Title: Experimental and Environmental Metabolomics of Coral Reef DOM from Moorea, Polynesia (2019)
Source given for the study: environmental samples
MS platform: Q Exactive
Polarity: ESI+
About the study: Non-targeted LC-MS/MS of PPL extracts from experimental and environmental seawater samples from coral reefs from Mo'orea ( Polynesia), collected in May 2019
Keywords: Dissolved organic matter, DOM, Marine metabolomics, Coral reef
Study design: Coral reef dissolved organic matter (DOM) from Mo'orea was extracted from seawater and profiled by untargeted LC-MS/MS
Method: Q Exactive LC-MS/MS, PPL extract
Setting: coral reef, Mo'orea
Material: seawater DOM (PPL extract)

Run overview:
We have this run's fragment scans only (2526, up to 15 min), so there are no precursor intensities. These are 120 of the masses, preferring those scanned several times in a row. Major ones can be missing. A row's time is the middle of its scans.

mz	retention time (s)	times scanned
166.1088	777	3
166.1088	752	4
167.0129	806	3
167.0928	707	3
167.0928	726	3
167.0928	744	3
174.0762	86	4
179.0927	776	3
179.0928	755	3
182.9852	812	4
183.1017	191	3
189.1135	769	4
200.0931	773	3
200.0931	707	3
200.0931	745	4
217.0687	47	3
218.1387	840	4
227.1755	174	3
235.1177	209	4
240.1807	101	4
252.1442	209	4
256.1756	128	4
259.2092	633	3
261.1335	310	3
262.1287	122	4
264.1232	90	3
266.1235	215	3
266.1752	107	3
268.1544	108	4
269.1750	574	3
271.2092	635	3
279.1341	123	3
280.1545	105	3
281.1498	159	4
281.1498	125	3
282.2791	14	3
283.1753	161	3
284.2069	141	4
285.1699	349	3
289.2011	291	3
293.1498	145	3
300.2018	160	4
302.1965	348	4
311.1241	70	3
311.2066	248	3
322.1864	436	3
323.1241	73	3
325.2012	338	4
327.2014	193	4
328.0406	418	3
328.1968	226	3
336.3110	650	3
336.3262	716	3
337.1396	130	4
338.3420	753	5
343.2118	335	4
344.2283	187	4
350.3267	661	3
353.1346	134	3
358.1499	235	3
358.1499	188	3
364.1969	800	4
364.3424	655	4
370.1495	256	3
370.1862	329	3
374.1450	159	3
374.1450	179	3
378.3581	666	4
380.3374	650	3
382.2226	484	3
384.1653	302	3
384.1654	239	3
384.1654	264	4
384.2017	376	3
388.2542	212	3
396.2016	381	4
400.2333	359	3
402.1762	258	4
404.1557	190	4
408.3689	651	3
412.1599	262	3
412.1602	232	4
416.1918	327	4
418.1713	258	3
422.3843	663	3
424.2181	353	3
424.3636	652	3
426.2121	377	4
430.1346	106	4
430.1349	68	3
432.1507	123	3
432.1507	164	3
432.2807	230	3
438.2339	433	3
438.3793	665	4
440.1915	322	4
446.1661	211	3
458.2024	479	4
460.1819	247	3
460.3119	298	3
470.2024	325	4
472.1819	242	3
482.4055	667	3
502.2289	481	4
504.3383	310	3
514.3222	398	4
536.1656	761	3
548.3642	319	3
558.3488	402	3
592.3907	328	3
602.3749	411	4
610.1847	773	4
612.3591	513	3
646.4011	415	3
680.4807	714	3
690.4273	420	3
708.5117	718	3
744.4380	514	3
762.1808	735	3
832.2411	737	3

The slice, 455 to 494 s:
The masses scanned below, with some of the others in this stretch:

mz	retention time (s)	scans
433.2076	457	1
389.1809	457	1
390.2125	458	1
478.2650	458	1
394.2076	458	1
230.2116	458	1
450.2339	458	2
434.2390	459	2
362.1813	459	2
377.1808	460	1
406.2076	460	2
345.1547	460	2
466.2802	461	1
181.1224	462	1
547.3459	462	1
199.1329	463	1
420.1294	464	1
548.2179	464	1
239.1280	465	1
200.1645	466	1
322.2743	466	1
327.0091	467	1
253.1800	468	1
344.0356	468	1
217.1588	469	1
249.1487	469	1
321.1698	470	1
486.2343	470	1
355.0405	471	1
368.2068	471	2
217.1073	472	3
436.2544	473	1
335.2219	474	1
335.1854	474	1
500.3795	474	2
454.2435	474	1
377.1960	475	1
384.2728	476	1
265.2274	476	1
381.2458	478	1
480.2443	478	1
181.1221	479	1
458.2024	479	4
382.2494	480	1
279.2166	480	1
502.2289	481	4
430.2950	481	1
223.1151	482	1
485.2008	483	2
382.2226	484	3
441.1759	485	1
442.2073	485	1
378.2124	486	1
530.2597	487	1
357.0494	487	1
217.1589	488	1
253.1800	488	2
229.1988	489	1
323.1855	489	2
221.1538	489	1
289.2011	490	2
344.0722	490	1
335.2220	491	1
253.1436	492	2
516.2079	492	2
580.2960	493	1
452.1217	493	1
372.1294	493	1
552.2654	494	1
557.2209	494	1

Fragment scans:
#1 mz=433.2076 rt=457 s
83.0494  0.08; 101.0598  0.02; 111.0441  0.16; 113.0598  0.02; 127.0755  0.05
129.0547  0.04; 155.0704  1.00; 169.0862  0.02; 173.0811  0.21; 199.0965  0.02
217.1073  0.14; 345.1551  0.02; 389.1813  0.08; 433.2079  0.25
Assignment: Tentatively 1,4,7,14,17,20-hexaoxacyclohexacosane-8,13,21,26-tetrone, O=C1CCCCC(=O)OCCOCCOC(=O)CCCCC(=O)OCCOCCO1 (C20H32O10, [M+H]+).
Chance of each structure for C20H32O10 [M+H]+: 1,4,7,14,17,20-hexaoxacyclohexacosane-8,13,21,26-tetrone, O=C1CCCCC(=O)OCCOCCOC(=O)CCCCC(=O)OCCOCCO1 (0.66) | none of these (0.34)
Peaks: 433.2079 = precursor | 389.1813 = C18H29O9+ loss of C2H4O | 217.1073 = C10H17O5+ | 173.0811 = C8H13O4+ | 155.0704 = C8H11O3+ | 129.0547 = C6H9O3+ | 127.0755 = C7H11O2+ | 111.0441 = C6H7O2+ | 83.0494 = C5H7O+

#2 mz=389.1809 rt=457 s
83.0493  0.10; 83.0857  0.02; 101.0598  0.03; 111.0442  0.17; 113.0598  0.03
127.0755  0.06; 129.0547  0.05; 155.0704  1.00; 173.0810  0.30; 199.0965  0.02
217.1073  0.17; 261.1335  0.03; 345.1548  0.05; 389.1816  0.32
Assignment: Tentative composition C18H29O9+.
Peaks: 389.1816 = precursor | 345.1548 = C16H25O8+ loss of C2H4O | 217.1073 = C10H17O5+ | 173.0810 = C8H13O4+ | 155.0704 = C8H11O3+ | 129.0547 = C6H9O3+ | 127.0755 = C7H11O2+ | 111.0442 = C6H7O2+ | 83.0493 = C5H7O+

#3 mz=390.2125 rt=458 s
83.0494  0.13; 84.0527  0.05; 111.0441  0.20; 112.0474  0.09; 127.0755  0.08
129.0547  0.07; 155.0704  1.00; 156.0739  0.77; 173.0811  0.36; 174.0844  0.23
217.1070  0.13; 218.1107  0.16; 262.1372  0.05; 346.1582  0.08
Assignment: C18H32NO8+; most likely C18H28O8 as [M+NH4]+. No structure assigned.
Peaks: 217.1070 = C10H17O5+ | 173.0811 = C8H13O4+ | 155.0704 = C8H11O3+ | 129.0547 = C6H9O3+ | 127.0755 = C7H11O2+ | 111.0441 = C6H7O2+ | 83.0494 = C5H7O+

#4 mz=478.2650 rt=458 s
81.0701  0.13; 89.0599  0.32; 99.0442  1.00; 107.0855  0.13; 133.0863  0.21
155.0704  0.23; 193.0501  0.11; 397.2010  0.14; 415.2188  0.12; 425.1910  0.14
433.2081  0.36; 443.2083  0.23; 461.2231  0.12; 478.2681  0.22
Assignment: C22H40NO10+; most likely C22H36O10 as [M+NH4]+. No structure assigned. A better scan would help confirm this.
Peaks: 478.2681 = precursor | 433.2081 = C20H33O10+ loss of C2H7N | 193.0501 = C10H9O4+ | 155.0704 = C8H11O3+ | 133.0863 = C6H13O3+ | 107.0855 = C8H11+ | 99.0442 = C5H7O2+ | 89.0599 = C4H9O2+ | 81.0701 = C6H9+

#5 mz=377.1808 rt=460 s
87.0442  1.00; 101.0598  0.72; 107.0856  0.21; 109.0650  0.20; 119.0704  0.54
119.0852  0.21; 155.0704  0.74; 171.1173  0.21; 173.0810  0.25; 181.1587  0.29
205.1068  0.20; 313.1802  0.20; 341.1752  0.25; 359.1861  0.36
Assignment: Tentative composition C17H29O9+.
Peaks: 205.1068 = C9H17O5+ | 181.1587 = C12H21O+ | 173.0810 = C8H13O4+ | 171.1173 = C13H15+ | 155.0704 = C8H11O3+ | 119.0852 = C9H11+ | 119.0704 = C5H11O3+ | 109.0650 = C7H9O+ | 107.0856 = C8H11+ | 101.0598 = C5H9O2+ | 87.0442 = C4H7O2+

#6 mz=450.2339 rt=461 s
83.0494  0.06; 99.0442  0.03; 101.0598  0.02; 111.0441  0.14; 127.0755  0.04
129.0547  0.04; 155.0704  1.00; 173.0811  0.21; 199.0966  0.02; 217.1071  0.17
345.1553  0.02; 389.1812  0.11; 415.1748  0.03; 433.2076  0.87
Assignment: Elutes with scan 1, and together they fit one molecule, C20H32O10, as [M+H]+ there and [M+NH4]+ here. [M+NH4]+ of C20H32O10; a weak lead is 1,4,7,14,17,20-hexaoxacyclohexacosane-8,13,21,26-tetrone, O=C1CCCCC(=O)OCCOCCOC(=O)CCCCC(=O)OCCOCCO1 or something close to it.
Chance of each structure for C20H32O10 [M+NH4]+: 1,4,7,14,17,20-hexaoxacyclohexacosane-8,13,21,26-tetrone, O=C1CCCCC(=O)OCCOCCOC(=O)CCCCC(=O)OCCOCCO1 (0.33) | none of these (0.67)
Peaks: 433.2076 = C20H33O10+ loss of NH3 | 389.1812 = C18H29O9+ loss of C2H7NO | 217.1071 = C10H17O5+ | 173.0811 = C8H13O4+ | 155.0704 = C8H11O3+ | 129.0547 = C6H9O3+ | 127.0755 = C7H11O2+ | 111.0441 = C6H7O2+ | 83.0494 = C5H7O+

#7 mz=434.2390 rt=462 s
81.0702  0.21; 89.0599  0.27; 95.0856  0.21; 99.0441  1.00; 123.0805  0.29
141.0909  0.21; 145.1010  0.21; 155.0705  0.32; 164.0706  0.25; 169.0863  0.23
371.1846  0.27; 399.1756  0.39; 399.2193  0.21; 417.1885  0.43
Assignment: The ion is C20H36NO9+. A better scan would help confirm this.
Peaks: 169.0863 = C9H13O3+ | 164.0706 = C9H10NO2+ | 155.0705 = C8H11O3+ | 145.1010 = C11H13+ | 141.0909 = C8H13O2+ | 123.0805 = C8H11O+ | 99.0441 = C5H7O2+ | 95.0856 = C7H11+ | 89.0599 = C4H9O2+ | 81.0702 = C6H9+

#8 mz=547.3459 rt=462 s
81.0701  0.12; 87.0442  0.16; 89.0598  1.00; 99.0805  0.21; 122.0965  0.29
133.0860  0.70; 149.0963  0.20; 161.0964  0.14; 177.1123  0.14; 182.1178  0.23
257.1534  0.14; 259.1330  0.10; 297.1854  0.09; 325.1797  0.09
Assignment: Small ions: 149.0963 C10H13O+, 133.0860 C6H13O3+, 122.0965 C8H12N+, 99.0805 C6H11O+, 89.0598 C4H9O2+, 87.0442 C4H7O2+, 81.0701 C6H9+. Commonly read as 133.0860 (polyethylene glycol unit), 89.0598 (polyethylene glycol unit), though other structures fit. No confident formula. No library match.

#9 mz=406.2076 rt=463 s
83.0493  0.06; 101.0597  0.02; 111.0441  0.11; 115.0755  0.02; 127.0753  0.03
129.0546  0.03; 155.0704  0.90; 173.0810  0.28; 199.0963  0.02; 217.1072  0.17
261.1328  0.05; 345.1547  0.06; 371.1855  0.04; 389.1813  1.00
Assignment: Tentatively 1,4,7,14,17-pentaoxacyclotricosane-8,13,18,23-tetrone, O=C1CCCCC(=O)OCCOC(=O)CCCCC(=O)OCCOCCO1 (C18H28O9, [M+NH4]+).
Chance of each structure for C18H28O9 [M+NH4]+: 1,4,7,14,17-pentaoxacyclotricosane-8,13,18,23-tetrone, O=C1CCCCC(=O)OCCOC(=O)CCCCC(=O)OCCOCCO1 (0.63) | none of these (0.37)
Peaks: 389.1813 = C18H29O9+ loss of NH3 | 345.1547 = C16H25O8+ loss of C2H7NO | 261.1328 = C12H21O6+ | 217.1072 = C10H17O5+ | 173.0810 = C8H13O4+ | 155.0704 = C8H11O3+ | 111.0441 = C6H7O2+ | 83.0493 = C5H7O+

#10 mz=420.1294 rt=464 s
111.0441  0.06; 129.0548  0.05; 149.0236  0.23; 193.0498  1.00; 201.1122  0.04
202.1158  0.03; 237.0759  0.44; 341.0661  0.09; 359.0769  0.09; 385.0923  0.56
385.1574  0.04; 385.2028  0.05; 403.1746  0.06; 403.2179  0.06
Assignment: Tentatively O=C(O)c1ccc(C(=O)OCCOC(=O)c2ccc(C(=O)OCCO)cc2)cc1 (C20H18O9, [M+NH4]+).
Chance of each structure for C20H18O9 [M+NH4]+: O=C(O)c1ccc(C(=O)OCCOC(=O)c2ccc(C(=O)OCCO)cc2)cc1 (0.58) | O=C(O)c1cccc(C(=O)OCCOC(=O)c2ccc(C(=O)OCCO)cc2)c1 (0.05) | none of these (0.37)
Peaks: 385.0923 = C20H17O8+ loss of H2O + NH3 | 359.0769 = C18H15O8+ loss of C2H7NO | 341.0661 = C18H13O7+ | 237.0759 = C12H13O5+ | 201.1122 = C10H17O4+ | 193.0498 = C10H9O4+ | 149.0236 = C8H5O3+ | 129.0548 = C6H9O3+ | 111.0441 = C6H7O2+

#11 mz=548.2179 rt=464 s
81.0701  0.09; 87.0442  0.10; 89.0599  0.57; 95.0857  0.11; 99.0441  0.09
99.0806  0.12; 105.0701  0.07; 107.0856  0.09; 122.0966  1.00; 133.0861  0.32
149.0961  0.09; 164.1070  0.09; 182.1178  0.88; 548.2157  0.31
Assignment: Small ions: 164.1070 C10H14NO+, 149.0961 C10H13O+, 133.0861 C6H13O3+, 122.0966 C8H12N+, 107.0856 C8H11+, 105.0701 C8H9+, 99.0806 C6H11O+, 99.0441 C5H7O2+, 95.0857 C7H11+, 89.0599 C4H9O2+, 87.0442 C4H7O2+, 81.0701 C6H9+. Commonly read as 133.0861 (polyethylene glycol unit), 89.0599 (polyethylene glycol unit), though other structures fit. Ranked ion formulas (unconfirmed): C20H38NO16+ 0.44; C24H40NO9P2+ 0.42. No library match.

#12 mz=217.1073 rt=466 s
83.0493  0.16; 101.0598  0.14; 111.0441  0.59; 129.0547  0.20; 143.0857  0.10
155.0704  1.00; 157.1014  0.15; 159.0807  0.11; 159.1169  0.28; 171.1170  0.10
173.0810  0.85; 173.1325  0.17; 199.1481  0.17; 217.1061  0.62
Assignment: C10H17O5+; most likely C10H16O5 as [M+H]+. No structure assigned.
Peaks: 217.1061 = precursor | 173.0810 = C8H13O4+ loss of C2H4O | 155.0704 = C8H11O3+ loss of C2H6O2 | 129.0547 = C6H9O3+ loss of C4H8O2 | 111.0441 = C6H7O2+ | 101.0598 = C5H9O2+ | 83.0493 = C5H7O+

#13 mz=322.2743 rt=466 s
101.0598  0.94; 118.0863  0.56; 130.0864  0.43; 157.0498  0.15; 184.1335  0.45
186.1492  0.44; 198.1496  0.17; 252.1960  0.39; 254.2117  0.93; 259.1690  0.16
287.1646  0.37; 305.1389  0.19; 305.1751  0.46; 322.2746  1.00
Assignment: C20H36NO2+; most likely C20H35NO2 as [M+H]+. No structure assigned.
Peaks: 322.2746 = precursor | 254.2117 = C15H28NO2+ loss of C5H8 | 252.1960 = C15H26NO2+ loss of C5H10 | 198.1496 = C11H20NO2+ | 186.1492 = C10H20NO2+ | 184.1335 = C10H18NO2+ | 130.0864 = C6H12NO2+ | 118.0863 = C5H12NO2+ | 101.0598 = C5H9O2+

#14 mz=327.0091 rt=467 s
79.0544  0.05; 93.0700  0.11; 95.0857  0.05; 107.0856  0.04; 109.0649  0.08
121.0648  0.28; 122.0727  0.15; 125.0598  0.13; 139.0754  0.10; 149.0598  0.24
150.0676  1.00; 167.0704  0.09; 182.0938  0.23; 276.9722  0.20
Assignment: Small ions: 125.0598 C7H9O2+, 121.0648 C8H9O+, 109.0649 C7H9O+, 93.0700 C7H9+. Ranked ion formulas (unconfirmed): C11H12BrN4O3+ 0.21; C14H12ClO5S+ 0.12. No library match.

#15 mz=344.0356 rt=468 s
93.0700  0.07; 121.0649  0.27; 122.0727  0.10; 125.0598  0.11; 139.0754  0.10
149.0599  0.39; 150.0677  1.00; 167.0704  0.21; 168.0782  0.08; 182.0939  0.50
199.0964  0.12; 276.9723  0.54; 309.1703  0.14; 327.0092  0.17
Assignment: Mass differences fit NH3 to 327.0092. Small ions: 139.0754 C8H11O2+, 125.0598 C7H9O2+, 121.0649 C8H9O+, 93.0700 C7H9+. Ranked ion formulas (unconfirmed): C14H15ClNO5S+ 0.38. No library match.

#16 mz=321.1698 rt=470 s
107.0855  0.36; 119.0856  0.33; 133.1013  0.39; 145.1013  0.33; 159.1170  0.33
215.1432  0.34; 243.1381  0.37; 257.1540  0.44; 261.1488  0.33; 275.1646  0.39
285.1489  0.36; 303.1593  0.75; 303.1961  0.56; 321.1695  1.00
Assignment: C18H25O5+; most likely C18H24O5 as [M+H]+. No structure assigned.
Peaks: 321.1695 = precursor | 303.1593 = C18H23O4+ loss of H2O | 285.1489 = C18H21O3+ loss of 2 H2O | 275.1646 = C17H23O3+ loss of CH2O2 | 261.1488 = C16H21O3+ loss of C2H4O2 | 257.1540 = C17H21O2+ loss of CH2O2 + H2O | 243.1381 = C16H19O2+ loss of C2H6O3 | 215.1432 = C15H19O+ | 159.1170 = C12H15+ | 145.1013 = C11H13+ | 133.1013 = C10H13+ | 119.0856 = C9H11+ | 107.0855 = C8H11+

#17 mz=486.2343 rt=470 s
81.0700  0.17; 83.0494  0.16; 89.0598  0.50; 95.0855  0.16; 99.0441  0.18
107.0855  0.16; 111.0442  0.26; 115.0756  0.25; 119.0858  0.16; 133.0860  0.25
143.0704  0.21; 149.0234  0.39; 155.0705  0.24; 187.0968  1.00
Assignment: Tentative composition C23H36NO10+.
Peaks: 187.0968 = C9H15O4+ | 155.0705 = C8H11O3+ | 149.0234 = C8H5O3+ | 143.0704 = C7H11O3+ | 133.0860 = C6H13O3+ | 119.0858 = C9H11+ | 115.0756 = C6H11O2+ | 111.0442 = C6H7O2+ | 107.0855 = C8H11+ | 99.0441 = C5H7O2+ | 95.0855 = C7H11+ | 89.0598 = C4H9O2+ | 83.0494 = C5H7O+ | 81.0700 = C6H9+

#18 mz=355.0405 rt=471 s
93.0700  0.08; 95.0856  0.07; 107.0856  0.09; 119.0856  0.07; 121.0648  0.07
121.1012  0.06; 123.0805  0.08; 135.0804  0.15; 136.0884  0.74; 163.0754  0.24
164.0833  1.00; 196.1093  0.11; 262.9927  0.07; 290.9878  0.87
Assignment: Small ions: 135.0804 C9H11O+, 123.0805 C8H11O+, 121.1012 C9H13+, 121.0648 C8H9O+, 119.0856 C9H11+, 107.0856 C8H11+, 95.0856 C7H11+, 93.0700 C7H9+. Ranked ion formulas (unconfirmed): C16H16ClO5S+ 0.10. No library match.

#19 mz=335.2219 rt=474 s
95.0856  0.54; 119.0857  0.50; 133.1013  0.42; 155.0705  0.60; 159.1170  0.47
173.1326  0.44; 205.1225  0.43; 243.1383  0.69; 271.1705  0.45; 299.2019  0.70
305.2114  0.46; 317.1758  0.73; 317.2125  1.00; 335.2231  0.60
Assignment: The ion is C20H31O4+.
Peaks: 335.2231 = precursor | 305.2114 = C19H29O3+ loss of CH2O | 271.1705 = C18H23O2+ | 205.1225 = C13H17O2+ | 173.1326 = C13H17+ | 159.1170 = C12H15+ | 155.0705 = C8H11O3+ | 133.1013 = C10H13+ | 119.0857 = C9H11+ | 95.0856 = C7H11+

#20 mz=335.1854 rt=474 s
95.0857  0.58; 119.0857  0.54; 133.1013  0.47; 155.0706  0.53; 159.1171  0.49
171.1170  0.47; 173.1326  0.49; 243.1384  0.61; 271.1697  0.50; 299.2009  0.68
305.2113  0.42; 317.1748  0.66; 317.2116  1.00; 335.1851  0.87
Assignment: The ion is C19H27O5+.
Peaks: 335.1851 = precursor | 317.1748 = C19H25O4+ loss of H2O | 271.1697 = C18H23O2+ loss of CH2O2 + H2O | 243.1384 = C16H19O2+ loss of C3H8O3 | 173.1326 = C13H17+ | 171.1170 = C13H15+ | 159.1171 = C12H15+ | 155.0706 = C8H11O3+ | 133.1013 = C10H13+ | 119.0857 = C9H11+ | 95.0857 = C7H11+

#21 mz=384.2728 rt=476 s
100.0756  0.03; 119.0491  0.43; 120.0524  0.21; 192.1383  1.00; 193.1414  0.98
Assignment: Tentative composition C24H35N2O2+. What was isolated is the M+1 isotope of that ion.

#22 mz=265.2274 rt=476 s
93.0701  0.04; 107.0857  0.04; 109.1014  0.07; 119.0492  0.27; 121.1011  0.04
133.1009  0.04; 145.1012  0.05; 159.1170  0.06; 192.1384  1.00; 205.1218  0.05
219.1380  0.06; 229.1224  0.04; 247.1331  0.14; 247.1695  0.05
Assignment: Tentative composition C16H29N2O+. This spectrum alone may not be enough to confirm it.
Peaks: 192.1384 = C12H18NO+ loss of C4H11N | 145.1012 = C11H13+ | 121.1011 = C9H13+ | 119.0492 = C8H7O+ | 109.1014 = C8H13+

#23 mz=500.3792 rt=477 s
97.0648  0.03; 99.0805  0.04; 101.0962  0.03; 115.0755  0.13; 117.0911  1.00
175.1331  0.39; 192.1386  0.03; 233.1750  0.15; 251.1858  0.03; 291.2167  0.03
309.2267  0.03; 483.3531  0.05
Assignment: Likely PPG (8), CC(O)COC(C)COC(C)COC(C)COC(C)COC(C)COC(C)COC(C)CO (C24H50O9, [M+NH4]+). Class: Organooxygen compounds.
Chance of each structure for C24H50O9 [M+NH4]+: PPG (8), CC(O)COC(C)COC(C)COC(C)COC(C)COC(C)COC(C)COC(C)CO (0.77) | OCCCOCCCOCCCOCCCOCCCOCCCOCCCOCCCO (0.05) | CC(O)COC(C)COC(C)COC(C)COCC(C)OCC(C)OCC(C)OCC(C)O (0.04) | none of these (0.14)
Peaks: 483.3531 = C24H51O9+ loss of NH3 | 233.1750 = C12H25O4+ | 175.1331 = C9H19O3+ | 117.0911 = C6H13O2+ | 115.0755 = C6H11O2+ | 99.0805 = C6H11O+

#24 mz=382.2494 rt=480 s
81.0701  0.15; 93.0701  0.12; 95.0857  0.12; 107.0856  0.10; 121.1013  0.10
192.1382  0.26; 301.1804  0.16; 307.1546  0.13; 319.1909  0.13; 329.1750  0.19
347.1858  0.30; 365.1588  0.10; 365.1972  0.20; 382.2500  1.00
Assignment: Small ions: 121.1013 C9H13+, 107.0856 C8H11+, 95.0857 C7H11+, 93.0701 C7H9+, 81.0701 C6H9+. No confident formula. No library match.

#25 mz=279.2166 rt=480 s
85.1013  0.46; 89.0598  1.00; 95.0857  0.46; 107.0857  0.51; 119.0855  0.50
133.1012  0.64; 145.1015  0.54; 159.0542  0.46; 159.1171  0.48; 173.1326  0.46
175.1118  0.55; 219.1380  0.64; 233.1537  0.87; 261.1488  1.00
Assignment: Tentative composition C14H31O5+.

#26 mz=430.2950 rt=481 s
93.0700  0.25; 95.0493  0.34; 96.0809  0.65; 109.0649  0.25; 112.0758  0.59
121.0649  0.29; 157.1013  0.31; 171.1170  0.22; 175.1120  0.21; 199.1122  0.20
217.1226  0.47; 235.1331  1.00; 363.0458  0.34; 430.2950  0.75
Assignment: The ion is C26H40NO4+. A better scan would help confirm this.
Peaks: 430.2950 = precursor | 235.1331 = C14H19O3+ | 217.1226 = C14H17O2+ | 199.1122 = C14H15O+ | 175.1120 = C12H15O+ | 171.1170 = C13H15+ | 157.1013 = C12H13+ | 121.0649 = C8H9O+ | 112.0758 = C6H10NO+ | 109.0649 = C7H9O+ | 96.0809 = C6H10N+ | 95.0493 = C6H7O+ | 93.0700 = C7H9+

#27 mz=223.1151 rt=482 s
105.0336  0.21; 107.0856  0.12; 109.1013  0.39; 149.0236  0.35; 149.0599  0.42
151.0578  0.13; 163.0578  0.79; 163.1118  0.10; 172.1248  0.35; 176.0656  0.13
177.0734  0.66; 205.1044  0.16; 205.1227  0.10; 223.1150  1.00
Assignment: C13H19OS+; most likely C13H18OS as [M+H]+. No structure assigned.
Peaks: 223.1150 = precursor | 205.1044 = C13H17S+ loss of H2O | 177.0734 = C11H13S+ loss of C2H6O | 176.0656 = C11H12S+• | 172.1248 = C13H16+• | 163.1118 = C11H15O+ loss of C2H4S | 163.0578 = C10H11S+ loss of C3H8O | 151.0578 = C9H11S+ loss of C4H8O | 109.1013 = C8H13+ | 107.0856 = C8H11+ | 105.0336 = C7H5O+

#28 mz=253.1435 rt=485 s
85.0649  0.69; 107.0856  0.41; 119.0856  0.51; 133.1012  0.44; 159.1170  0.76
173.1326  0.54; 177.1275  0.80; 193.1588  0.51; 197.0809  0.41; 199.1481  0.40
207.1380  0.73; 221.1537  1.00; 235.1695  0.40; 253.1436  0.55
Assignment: C14H21O4+; most likely C14H20O4 as [M+H]+. No structure assigned.
Peaks: 253.1436 = precursor | 207.1380 = C13H19O2+ loss of CH2O2 | 197.0809 = C10H13O4+ loss of C4H8 | 177.1275 = C12H17O+ loss of C2H4O3 | 173.1326 = C13H17+ loss of CH4O4 | 159.1170 = C12H15+ loss of C2H6O4 | 133.1012 = C10H13+ | 119.0856 = C9H11+ | 107.0856 = C8H11+ | 85.0649 = C5H9O+

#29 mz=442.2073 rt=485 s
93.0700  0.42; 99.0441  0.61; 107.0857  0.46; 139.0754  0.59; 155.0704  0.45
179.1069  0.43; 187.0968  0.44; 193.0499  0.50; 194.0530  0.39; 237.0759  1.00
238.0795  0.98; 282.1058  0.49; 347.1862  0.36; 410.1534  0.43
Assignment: C21H32NO9+; most likely C21H28O9 as [M+NH4]+. No structure assigned. A better scan would help confirm this.
Peaks: 347.1862 = C20H27O5+ loss of CH5NO4 | 237.0759 = C12H13O5+ | 193.0499 = C10H9O4+ | 187.0968 = C9H15O4+ | 179.1069 = C11H15O2+ | 155.0704 = C8H11O3+ | 139.0754 = C8H11O2+ | 107.0857 = C8H11+ | 99.0441 = C5H7O2+ | 93.0700 = C7H9+

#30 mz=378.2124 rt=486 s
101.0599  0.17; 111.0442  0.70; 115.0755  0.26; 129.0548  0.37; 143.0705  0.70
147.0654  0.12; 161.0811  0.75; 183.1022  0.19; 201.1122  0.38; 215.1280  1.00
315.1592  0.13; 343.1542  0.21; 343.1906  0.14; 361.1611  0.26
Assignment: [M+NH4]+ of C17H28O8; a weak lead is 9-[2-(5-carboxypentanoyloxy)ethoxy]-9-oxononanoic acid, O=C(O)CCCCCCCC(=O)OCCOC(=O)CCCCC(=O)O or something close to it.
Peaks: 215.1280 = C11H19O4+ | 201.1122 = C10H17O4+ | 183.1022 = C10H15O3+ | 161.0811 = C7H13O4+ | 147.0654 = C6H11O4+ | 143.0705 = C7H11O3+ | 129.0548 = C6H9O3+ | 115.0755 = C6H11O2+ | 111.0442 = C6H7O2+ | 101.0599 = C5H9O2+

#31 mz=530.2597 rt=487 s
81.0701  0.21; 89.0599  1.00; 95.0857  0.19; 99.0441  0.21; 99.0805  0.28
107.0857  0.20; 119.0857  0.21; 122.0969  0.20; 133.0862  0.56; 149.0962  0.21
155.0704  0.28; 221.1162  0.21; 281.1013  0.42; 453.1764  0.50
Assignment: C25H40NO11+; most likely C25H36O11 as [M+NH4]+. No structure assigned.
Peaks: 453.1764 = C22H29O10+ | 281.1013 = C14H17O6+ | 155.0704 = C8H11O3+ | 149.0962 = C10H13O+ | 133.0862 = C6H13O3+ | 119.0857 = C9H11+ | 107.0857 = C8H11+ | 99.0805 = C6H11O+ | 99.0441 = C5H7O2+ | 95.0857 = C7H11+ | 89.0599 = C4H9O2+ | 81.0701 = C6H9+

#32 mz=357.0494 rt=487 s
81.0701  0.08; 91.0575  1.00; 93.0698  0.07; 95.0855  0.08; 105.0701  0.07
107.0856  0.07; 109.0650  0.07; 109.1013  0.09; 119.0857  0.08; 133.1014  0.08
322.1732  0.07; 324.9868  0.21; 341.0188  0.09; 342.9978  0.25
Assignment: Small ions: 133.1014 C10H13+, 119.0857 C9H11+, 109.1013 C8H13+, 109.0650 C7H9O+, 107.0856 C8H11+, 105.0701 C8H9+, 95.0855 C7H11+, 93.0698 C7H9+, 81.0701 C6H9+. Ranked ion formulas (unconfirmed): C15H18ClN2O2S2+ 0.19. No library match.

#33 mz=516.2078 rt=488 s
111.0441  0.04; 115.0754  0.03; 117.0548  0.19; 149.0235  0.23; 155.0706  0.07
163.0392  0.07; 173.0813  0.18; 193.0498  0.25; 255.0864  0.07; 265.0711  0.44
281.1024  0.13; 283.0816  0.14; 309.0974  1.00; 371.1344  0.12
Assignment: C23H34NO12+; most likely C23H30O12 as [M+NH4]+. No structure assigned.
Peaks: 371.1344 = C17H23O9+ | 309.0974 = C15H17O7+ | 283.0816 = C13H15O7+ | 281.1024 = C14H17O6+ | 265.0711 = C13H13O6+ | 255.0864 = C12H15O6+ | 193.0498 = C10H9O4+ | 173.0813 = C8H13O4+ | 163.0392 = C9H7O3+ | 155.0706 = C8H11O3+ | 149.0235 = C8H5O3+ | 117.0548 = C5H9O3+

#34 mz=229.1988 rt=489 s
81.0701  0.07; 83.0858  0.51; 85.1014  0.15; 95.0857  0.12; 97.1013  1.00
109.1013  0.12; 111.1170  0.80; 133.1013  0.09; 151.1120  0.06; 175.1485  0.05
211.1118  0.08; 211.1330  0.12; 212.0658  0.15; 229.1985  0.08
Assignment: Tentative composition C14H29S+.
Peaks: 229.1985 = precursor | 111.1170 = C8H15+ | 109.1013 = C8H13+ | 97.1013 = C7H13+ | 95.0857 = C7H11+ | 85.1014 = C6H13+ | 83.0858 = C6H11+ | 81.0701 = C6H9+

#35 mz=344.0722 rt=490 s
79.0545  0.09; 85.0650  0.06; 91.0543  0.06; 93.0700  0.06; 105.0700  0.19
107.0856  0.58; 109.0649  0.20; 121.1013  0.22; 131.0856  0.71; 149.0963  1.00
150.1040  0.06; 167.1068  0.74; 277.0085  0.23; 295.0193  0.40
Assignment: Small ions: 131.0856 C10H11+, 121.1013 C9H13+, 109.0649 C7H9O+, 107.0856 C8H11+, 105.0700 C8H9+, 93.0700 C7H9+, 91.0543 C7H7+, 85.0650 C5H9O+, 79.0545 C6H7+. Ranked ion formulas (unconfirmed): C15H19ClNO4S+ 0.11. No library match.

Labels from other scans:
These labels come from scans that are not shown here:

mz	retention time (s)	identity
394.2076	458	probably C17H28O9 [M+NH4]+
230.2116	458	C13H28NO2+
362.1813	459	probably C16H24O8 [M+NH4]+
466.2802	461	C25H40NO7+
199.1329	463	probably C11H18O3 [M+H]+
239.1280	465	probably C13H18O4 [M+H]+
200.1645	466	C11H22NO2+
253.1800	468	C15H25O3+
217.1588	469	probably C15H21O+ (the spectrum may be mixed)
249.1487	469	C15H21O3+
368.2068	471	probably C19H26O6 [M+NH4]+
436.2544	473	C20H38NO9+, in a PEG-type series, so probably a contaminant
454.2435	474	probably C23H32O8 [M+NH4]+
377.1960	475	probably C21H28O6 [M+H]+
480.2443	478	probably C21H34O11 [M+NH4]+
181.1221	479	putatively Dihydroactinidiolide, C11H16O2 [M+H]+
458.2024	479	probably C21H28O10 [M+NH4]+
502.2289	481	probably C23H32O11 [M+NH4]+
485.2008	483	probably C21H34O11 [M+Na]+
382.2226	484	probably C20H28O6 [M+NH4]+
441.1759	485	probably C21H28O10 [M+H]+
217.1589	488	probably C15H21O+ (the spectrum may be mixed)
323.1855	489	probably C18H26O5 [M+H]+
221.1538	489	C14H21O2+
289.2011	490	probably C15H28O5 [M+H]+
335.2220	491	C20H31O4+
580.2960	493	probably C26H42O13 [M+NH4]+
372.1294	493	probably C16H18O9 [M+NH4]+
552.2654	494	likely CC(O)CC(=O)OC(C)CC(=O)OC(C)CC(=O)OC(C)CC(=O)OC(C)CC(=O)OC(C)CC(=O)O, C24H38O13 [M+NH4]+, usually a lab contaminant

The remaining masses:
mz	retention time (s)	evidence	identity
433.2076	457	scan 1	tentatively 1,4,7,14,17,20-hexaoxacyclohexacosane-8,13,21,26-tetrone, C20H32O10 [M+H]+, usually a lab contaminant
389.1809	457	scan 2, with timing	probably [M+H]+ of the molecule that gives 406.2076 (C18H28O9), usually a lab contaminant
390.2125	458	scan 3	probably C18H28O8 [M+NH4]+
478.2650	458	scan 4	probably C22H36O10 [M+NH4]+
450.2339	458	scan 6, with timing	probably [M+NH4]+ of the molecule that gives 433.2076 (C20H32O10), usually a lab contaminant
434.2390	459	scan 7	probably C20H36NO9+
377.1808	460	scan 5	tentatively C17H29O9+
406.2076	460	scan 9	tentatively 1,4,7,14,17-pentaoxacyclotricosane-8,13,18,23-tetrone, C18H28O9 [M+NH4]+, usually a lab contaminant
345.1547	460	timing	probably [M+H]+ of the molecule that gives 362.1813 (C16H24O8)
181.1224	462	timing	probably [M+H-H2O]+ of the molecule that gives 199.1329 (C11H18O3)
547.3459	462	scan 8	not assigned
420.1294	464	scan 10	tentatively O=C(O)c1ccc(C(=O)OCCOC(=O)c2ccc(C(=O)OCCO)cc2)cc1, C20H18O9 [M+NH4]+, usually a lab contaminant
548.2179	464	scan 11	not assigned
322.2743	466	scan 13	probably C20H35NO2 [M+H]+
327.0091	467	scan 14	not assigned
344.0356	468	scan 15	not assigned
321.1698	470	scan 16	probably C18H24O5 [M+H]+
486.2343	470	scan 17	tentatively C23H36NO10+
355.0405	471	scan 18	not assigned
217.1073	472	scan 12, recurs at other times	probably C10H16O5 [M+H]+ (perhaps background, or a peak's tail)
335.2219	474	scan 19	C20H31O4+
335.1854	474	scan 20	C19H27O5+
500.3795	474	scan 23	likely PPG (8), C24H50O9 [M+NH4]+, usually a lab contaminant
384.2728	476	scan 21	perhaps an isotope peak of C24H35N2O2+
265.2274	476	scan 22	tentatively C16H29N2O+
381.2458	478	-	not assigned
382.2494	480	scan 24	not assigned
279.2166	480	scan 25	tentatively C14H31O5+
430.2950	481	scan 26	probably C26H40NO4+
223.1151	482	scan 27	probably C13H18OS [M+H]+
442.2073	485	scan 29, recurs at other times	probably C21H28O9 [M+NH4]+ (perhaps background, or a peak's tail)
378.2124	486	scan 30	tentatively 9-[2-(5-carboxypentanoyloxy)ethoxy]-9-oxononanoic acid or an isomer, C17H28O8 [M+NH4]+, usually a lab contaminant
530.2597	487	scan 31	probably C25H36O11 [M+NH4]+
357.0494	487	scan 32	not assigned
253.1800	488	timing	probably [M+H-2H2O]+ of the molecule that gives 289.2011 (C15H28O5)
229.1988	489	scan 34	tentatively C14H29S+
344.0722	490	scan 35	not assigned
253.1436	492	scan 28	probably C14H20O4 [M+H]+
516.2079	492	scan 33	probably C23H30O12 [M+NH4]+
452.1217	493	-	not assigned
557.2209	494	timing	probably [M+Na]+ of the molecule that gives 552.2654 (C24H38O13), usually a lab contaminant

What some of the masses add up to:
- At 457 s, 2 masses probably come from one molecule, tentatively 1,4,7,14,17,20-hexaoxacyclohexacosane-8,13,21,26-tetrone (C20H32O10), usually a lab contaminant: 433.2076 [M+H]+ and 450.2339 [M+NH4]+.
- At 459 s, 2 masses probably come from one molecule, C16H24O8: 362.1813 [M+NH4]+ and 345.1547 [M+H]+.
- At 460 s, 2 masses probably come from one molecule, tentatively 1,4,7,14,17-pentaoxacyclotricosane-8,13,18,23-tetrone (C18H28O9), usually a lab contaminant: 406.2076 [M+NH4]+ and 389.1809 [M+H]+.
- At 463 s, 2 masses probably come from one molecule, C11H18O3: 199.1329 [M+H]+ and 181.1224 [M+H-H2O]+.
- At 490 s, 2 masses probably come from one molecule, C15H28O5: 289.2011 [M+H]+ and 253.1800 [M+H-2H2O]+.
- At 494 s, 2 masses probably come from one molecule, likely CC(O)CC(=O)OC(C)CC(=O)OC(C)CC(=O)OC(C)CC(=O)OC(C)CC(=O)OC(C)CC(=O)O (C24H38O13), usually a lab contaminant: 552.2654 [M+NH4]+ and 557.2209 [M+Na]+.